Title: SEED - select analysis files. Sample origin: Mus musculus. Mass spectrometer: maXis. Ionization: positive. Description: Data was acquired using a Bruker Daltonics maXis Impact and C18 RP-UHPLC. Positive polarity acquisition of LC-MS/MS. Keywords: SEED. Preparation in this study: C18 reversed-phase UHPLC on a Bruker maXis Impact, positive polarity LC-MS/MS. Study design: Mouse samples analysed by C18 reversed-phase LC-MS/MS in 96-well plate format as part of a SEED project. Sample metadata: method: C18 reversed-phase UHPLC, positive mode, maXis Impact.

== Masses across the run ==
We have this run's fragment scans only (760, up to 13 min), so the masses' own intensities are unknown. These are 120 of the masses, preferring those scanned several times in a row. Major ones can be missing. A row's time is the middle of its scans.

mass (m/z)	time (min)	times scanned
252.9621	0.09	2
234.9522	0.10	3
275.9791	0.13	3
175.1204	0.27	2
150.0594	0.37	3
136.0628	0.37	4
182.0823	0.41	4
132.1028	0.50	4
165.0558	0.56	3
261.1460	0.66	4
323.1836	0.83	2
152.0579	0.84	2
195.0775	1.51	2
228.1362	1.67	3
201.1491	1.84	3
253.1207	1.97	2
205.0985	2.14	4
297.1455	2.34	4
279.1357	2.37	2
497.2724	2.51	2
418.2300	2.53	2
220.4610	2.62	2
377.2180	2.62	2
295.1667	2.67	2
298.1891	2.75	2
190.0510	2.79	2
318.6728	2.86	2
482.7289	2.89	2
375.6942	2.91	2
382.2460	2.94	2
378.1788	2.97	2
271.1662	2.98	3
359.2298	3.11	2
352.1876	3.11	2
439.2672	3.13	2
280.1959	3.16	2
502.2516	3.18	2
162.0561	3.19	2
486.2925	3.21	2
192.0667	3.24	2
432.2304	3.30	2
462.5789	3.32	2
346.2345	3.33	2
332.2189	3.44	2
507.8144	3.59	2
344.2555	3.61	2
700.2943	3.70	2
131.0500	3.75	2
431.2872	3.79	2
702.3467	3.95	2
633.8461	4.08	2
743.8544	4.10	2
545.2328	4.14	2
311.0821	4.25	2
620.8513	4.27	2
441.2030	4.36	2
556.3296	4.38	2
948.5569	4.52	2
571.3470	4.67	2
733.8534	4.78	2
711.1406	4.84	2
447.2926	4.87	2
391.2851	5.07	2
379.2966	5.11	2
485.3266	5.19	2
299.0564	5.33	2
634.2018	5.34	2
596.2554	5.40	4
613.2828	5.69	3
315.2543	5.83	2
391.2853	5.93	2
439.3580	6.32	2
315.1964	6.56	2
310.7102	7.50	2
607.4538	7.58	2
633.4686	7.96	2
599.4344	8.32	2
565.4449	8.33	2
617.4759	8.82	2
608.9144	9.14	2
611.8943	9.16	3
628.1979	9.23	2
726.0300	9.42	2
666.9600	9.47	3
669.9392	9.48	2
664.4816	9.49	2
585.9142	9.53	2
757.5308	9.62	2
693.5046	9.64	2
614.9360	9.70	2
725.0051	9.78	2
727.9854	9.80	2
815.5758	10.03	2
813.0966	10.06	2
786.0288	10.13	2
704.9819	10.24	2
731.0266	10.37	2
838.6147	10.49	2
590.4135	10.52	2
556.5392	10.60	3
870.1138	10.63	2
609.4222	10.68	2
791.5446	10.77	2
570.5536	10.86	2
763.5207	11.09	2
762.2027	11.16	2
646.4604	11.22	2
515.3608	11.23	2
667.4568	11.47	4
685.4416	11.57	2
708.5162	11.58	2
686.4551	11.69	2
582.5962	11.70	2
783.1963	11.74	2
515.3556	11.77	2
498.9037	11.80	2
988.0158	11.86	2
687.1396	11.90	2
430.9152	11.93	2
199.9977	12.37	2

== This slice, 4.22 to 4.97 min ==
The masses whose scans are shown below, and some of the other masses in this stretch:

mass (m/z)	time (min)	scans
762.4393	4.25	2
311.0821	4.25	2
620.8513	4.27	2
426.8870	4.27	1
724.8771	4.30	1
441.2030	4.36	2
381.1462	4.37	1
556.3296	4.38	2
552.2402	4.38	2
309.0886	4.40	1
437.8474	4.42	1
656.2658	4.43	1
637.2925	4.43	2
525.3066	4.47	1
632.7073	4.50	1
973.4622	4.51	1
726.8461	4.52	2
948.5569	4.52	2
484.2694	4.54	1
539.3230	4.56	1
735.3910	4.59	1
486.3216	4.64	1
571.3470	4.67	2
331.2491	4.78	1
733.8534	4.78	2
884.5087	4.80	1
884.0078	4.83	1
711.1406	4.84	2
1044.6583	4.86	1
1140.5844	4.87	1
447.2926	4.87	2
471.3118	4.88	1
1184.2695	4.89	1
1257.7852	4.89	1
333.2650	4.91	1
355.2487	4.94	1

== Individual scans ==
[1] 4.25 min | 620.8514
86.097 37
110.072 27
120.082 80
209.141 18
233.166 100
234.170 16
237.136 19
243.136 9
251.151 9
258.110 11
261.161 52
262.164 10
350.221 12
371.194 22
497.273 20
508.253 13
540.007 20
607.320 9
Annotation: Low-mass fragments fit 120.082 C8H10N+, 86.097 C5H12N+.

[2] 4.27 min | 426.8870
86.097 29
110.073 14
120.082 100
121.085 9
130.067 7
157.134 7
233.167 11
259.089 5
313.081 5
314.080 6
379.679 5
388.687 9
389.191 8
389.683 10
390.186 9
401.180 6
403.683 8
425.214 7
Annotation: Low-mass fragments fit 130.067 C9H8N+, 120.082 C8H10N+, 86.097 C5H12N+.

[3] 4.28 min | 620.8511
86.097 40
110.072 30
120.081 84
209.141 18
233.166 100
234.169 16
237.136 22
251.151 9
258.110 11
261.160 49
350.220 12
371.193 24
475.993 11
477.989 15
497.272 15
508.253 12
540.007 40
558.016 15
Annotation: Low-mass fragments fit 120.081 C8H10N+, 86.097 C5H12N+.

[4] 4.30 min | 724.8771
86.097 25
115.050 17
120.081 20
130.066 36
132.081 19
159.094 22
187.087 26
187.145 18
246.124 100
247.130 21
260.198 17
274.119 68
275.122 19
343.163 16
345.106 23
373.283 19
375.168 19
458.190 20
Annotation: Low-mass fragments fit 132.081 C9H10N+, 130.066 C9H8N+, 120.081 C8H10N+, 86.097 C5H12N+.

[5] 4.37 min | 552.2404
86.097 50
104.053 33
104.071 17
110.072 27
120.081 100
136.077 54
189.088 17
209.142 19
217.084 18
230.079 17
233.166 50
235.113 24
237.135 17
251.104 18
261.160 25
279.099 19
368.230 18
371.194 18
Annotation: Formula candidates: C22H38N3O13+, score 0.11. Low-mass fragments fit 120.081 C8H10N+, 104.071 C4H10NO2+, 86.097 C5H12N+.

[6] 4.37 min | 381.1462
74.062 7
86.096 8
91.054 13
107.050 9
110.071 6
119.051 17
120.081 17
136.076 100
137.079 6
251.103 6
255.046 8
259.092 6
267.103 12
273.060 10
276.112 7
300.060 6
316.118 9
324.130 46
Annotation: C21H21N2O5+; most likely C21H20N2O5 as [M+H]+. No structure assigned. (p = 0.76).
Peaks:
  316.118 C17H18NO5+
  267.103 C17H15O3+
  251.103 C12H15N2O4+
  136.076 C8H10NO+
  120.081 C8H10N+
  119.051 C8H7O+
  107.050 C7H7O+
  91.054 C7H7+
  86.096 C5H12N+

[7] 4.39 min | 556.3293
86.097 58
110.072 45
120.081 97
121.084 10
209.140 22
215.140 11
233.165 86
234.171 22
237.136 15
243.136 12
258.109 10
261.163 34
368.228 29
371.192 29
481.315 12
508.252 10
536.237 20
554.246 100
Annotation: Low-mass fragments fit 120.081 C8H10N+, 110.072 C5H8N3+, 86.097 C5H12N+.

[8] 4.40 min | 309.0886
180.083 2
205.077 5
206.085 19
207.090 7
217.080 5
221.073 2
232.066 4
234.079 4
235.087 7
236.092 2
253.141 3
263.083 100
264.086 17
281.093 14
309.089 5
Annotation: [M+H]+ of C17H12N2O4, probably Flazin, O=C(O)c1cc2c([nH]c3ccccc32)c(-c2ccc(CO)o2)n1. (p = 0.81).
Possible structures for C17H12N2O4 [M+H]+ (probability):
  Flazin, O=C(O)c1cc2c([nH]c3ccccc32)c(-c2ccc(CO)o2)n1: 81%
  other: 19%
Peaks:
  309.089 C17H13N2O4+ (precursor)
  281.093 C16H13N2O3+
  263.083 C16H11N2O2+
  235.087 C15H11N2O+
  206.085 C14H10N2+•
  205.077 C14H9N2+

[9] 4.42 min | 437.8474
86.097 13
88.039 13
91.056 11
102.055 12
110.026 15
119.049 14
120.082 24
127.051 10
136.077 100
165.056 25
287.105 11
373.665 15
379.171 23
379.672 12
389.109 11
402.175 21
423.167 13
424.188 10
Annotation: Low-mass fragments fit 136.077 C8H10NO+, 120.082 C8H10N+, 102.055 C4H8NO2+, 91.056 C7H7+, 86.097 C5H12N+.

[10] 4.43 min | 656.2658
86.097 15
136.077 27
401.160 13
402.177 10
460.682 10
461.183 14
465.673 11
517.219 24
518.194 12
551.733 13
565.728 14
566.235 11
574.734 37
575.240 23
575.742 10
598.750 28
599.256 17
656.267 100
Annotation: Low-mass fragments fit 86.097 C5H12N+.

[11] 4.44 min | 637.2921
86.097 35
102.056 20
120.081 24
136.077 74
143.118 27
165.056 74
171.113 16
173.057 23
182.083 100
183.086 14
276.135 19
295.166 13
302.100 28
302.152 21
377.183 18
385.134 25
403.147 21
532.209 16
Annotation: Ion formula probably C33H41N4O9+. A better scan would help confirm this. (p = 0.74).
Peaks:
  532.209 C29H30N3O7+
  403.147 C15H23N4O9+
  302.152 C16H20N3O3+
  302.100 C11H16N3O7+
  295.166 C15H23N2O4+
  276.135 C14H18N3O3+
  182.083 C9H12NO3+
  173.057 C6H9N2O4+
  171.113 C8H15N2O2+
  165.056 C9H9O3+
  143.118 C7H15N2O+
  136.077 C8H10NO+
  120.081 C8H10N+
  102.056 C4H8NO2+
  86.097 C5H12N+

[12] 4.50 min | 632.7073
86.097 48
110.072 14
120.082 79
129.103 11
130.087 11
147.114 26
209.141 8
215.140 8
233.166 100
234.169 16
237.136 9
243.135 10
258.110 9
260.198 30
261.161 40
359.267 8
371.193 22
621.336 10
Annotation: Low-mass fragments fit 120.082 C8H10N+, 110.072 C5H8N3+, 86.097 C5H12N+.

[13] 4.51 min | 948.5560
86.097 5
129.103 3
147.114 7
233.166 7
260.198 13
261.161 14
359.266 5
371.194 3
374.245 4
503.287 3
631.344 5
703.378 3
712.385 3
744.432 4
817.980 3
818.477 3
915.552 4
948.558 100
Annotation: Ion formula probably C49H74N9O10+. (p = 0.66).
Peaks:
  948.558 C49H74N9O10+ (precursor)
  261.161 C15H21N2O2+
  260.198 C12H26N3O3+
  233.166 C14H21N2O+
  147.114 C6H15N2O2+
  129.103 C6H13N2O+
  86.097 C5H12N+

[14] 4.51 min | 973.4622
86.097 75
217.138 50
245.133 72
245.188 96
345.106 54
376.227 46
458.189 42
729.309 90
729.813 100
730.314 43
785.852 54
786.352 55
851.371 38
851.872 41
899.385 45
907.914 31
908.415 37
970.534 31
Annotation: Low-mass fragments fit 86.097 C5H12N+.

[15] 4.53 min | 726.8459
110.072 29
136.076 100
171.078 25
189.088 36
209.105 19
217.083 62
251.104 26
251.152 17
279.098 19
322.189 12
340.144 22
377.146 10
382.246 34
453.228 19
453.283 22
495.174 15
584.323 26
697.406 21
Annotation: Unknown.

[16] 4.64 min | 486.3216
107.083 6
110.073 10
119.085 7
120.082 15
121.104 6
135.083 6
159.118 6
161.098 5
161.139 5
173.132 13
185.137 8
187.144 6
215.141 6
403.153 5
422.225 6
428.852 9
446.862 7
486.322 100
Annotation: Ion formula probably C29H44NO5+. A better scan would help confirm this.

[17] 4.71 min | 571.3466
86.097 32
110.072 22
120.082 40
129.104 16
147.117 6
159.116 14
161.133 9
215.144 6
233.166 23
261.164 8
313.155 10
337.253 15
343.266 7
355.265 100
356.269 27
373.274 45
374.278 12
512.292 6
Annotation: Low-mass fragments fit 161.133 C12H17+, 120.082 C8H10N+, 110.072 C5H8N3+, 86.097 C5H12N+.

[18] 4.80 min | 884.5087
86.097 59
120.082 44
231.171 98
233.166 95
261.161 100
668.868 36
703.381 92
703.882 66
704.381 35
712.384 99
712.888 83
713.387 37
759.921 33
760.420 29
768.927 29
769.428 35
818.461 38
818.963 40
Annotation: Low-mass fragments fit 120.082 C8H10N+, 86.097 C5H12N+.

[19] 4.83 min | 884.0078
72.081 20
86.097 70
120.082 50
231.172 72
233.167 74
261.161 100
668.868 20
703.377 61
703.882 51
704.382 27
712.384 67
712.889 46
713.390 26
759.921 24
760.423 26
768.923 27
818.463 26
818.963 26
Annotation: Low-mass fragments fit 120.082 C8H10N+, 86.097 C5H12N+, 72.081 C4H10N+.

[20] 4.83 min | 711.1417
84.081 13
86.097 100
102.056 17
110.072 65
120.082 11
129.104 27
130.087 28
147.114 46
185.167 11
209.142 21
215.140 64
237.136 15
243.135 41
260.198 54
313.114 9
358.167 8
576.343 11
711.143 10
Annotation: Low-mass fragments fit 129.104 C6H13N2O+, 120.082 C8H10N+, 102.056 C4H8NO2+, 86.097 C5H12N+, 84.081 C5H10N+.

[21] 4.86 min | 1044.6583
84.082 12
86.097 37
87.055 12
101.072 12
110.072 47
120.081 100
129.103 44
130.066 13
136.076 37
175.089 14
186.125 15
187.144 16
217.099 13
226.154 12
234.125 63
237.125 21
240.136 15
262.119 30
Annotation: Low-mass fragments fit 130.066 C9H8N+, 120.081 C8H10N+, 110.072 C5H8N3+, 101.072 C4H9N2O+, 87.055 C3H7N2O+, 86.097 C5H12N+, 84.082 C5H10N+.

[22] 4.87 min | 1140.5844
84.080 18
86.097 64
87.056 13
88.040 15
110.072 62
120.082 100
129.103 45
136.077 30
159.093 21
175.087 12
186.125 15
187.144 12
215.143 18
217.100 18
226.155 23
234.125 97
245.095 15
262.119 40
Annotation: Low-mass fragments fit 136.077 C8H10NO+, 120.082 C8H10N+, 88.040 C3H6NO2+, 87.056 C3H7N2O+, 86.097 C5H12N+.

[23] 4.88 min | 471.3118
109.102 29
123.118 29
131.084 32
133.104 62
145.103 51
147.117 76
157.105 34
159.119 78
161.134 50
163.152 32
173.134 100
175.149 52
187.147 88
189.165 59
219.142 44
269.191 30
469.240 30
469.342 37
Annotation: Ion formula C29H43O5+; adduct and structure open. A better scan would help confirm this.

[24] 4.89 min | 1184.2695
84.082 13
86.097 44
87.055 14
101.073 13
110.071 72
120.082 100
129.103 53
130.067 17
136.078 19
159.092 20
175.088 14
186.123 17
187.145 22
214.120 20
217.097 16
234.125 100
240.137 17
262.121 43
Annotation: Low-mass fragments fit 159.092 C10H11N2+, 130.067 C9H8N+, 120.082 C8H10N+, 110.071 C5H8N3+, 101.073 C4H9N2O+, 87.055 C3H7N2O+, 86.097 C5H12N+, 84.082 C5H10N+.

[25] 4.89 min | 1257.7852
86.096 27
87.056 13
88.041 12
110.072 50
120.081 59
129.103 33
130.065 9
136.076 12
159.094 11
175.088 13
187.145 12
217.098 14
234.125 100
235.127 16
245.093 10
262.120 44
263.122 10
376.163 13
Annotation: Low-mass fragments fit 130.065 C9H8N+, 120.081 C8H10N+, 87.056 C3H7N2O+, 86.096 C5H12N+.

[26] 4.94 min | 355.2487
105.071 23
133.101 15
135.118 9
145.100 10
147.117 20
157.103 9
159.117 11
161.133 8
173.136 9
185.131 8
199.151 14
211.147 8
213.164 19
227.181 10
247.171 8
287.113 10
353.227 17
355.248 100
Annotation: Ion formula C20H35O5+; adduct and structure open.

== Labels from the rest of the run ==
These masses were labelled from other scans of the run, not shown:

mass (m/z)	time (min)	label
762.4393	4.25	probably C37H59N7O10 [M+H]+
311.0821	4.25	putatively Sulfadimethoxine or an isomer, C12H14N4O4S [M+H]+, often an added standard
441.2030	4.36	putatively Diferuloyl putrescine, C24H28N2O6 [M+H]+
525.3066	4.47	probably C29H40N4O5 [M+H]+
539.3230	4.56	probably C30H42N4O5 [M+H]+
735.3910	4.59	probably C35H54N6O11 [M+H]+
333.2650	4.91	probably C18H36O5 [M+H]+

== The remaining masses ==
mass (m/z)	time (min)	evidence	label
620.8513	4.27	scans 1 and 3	not assigned
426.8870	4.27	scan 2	not assigned
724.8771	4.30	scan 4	not assigned
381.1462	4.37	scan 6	probably C21H20N2O5 [M+H]+
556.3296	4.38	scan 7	not assigned
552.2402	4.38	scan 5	not assigned
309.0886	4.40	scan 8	likely Flazin, C17H12N2O4 [M+H]+
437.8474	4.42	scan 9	not assigned
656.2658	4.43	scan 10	not assigned
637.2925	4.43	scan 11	tentatively C33H41N4O9+
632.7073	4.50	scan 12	not assigned
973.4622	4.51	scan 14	not assigned
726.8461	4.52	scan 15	not assigned
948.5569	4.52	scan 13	tentatively C49H74N9O10+
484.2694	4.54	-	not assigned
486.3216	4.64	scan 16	tentatively C29H44NO5+
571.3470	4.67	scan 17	not assigned
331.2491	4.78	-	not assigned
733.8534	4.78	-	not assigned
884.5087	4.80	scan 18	not assigned
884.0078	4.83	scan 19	not assigned
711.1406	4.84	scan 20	not assigned
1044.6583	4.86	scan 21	not assigned
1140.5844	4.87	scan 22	not assigned
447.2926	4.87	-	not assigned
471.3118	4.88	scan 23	probably C29H43O5+
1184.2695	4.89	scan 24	not assigned
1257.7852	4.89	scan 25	not assigned
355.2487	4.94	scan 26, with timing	probably C20H35O5+, though it may just be [M+Na]+ of the molecule that gives 333.2650 (C18H36O5)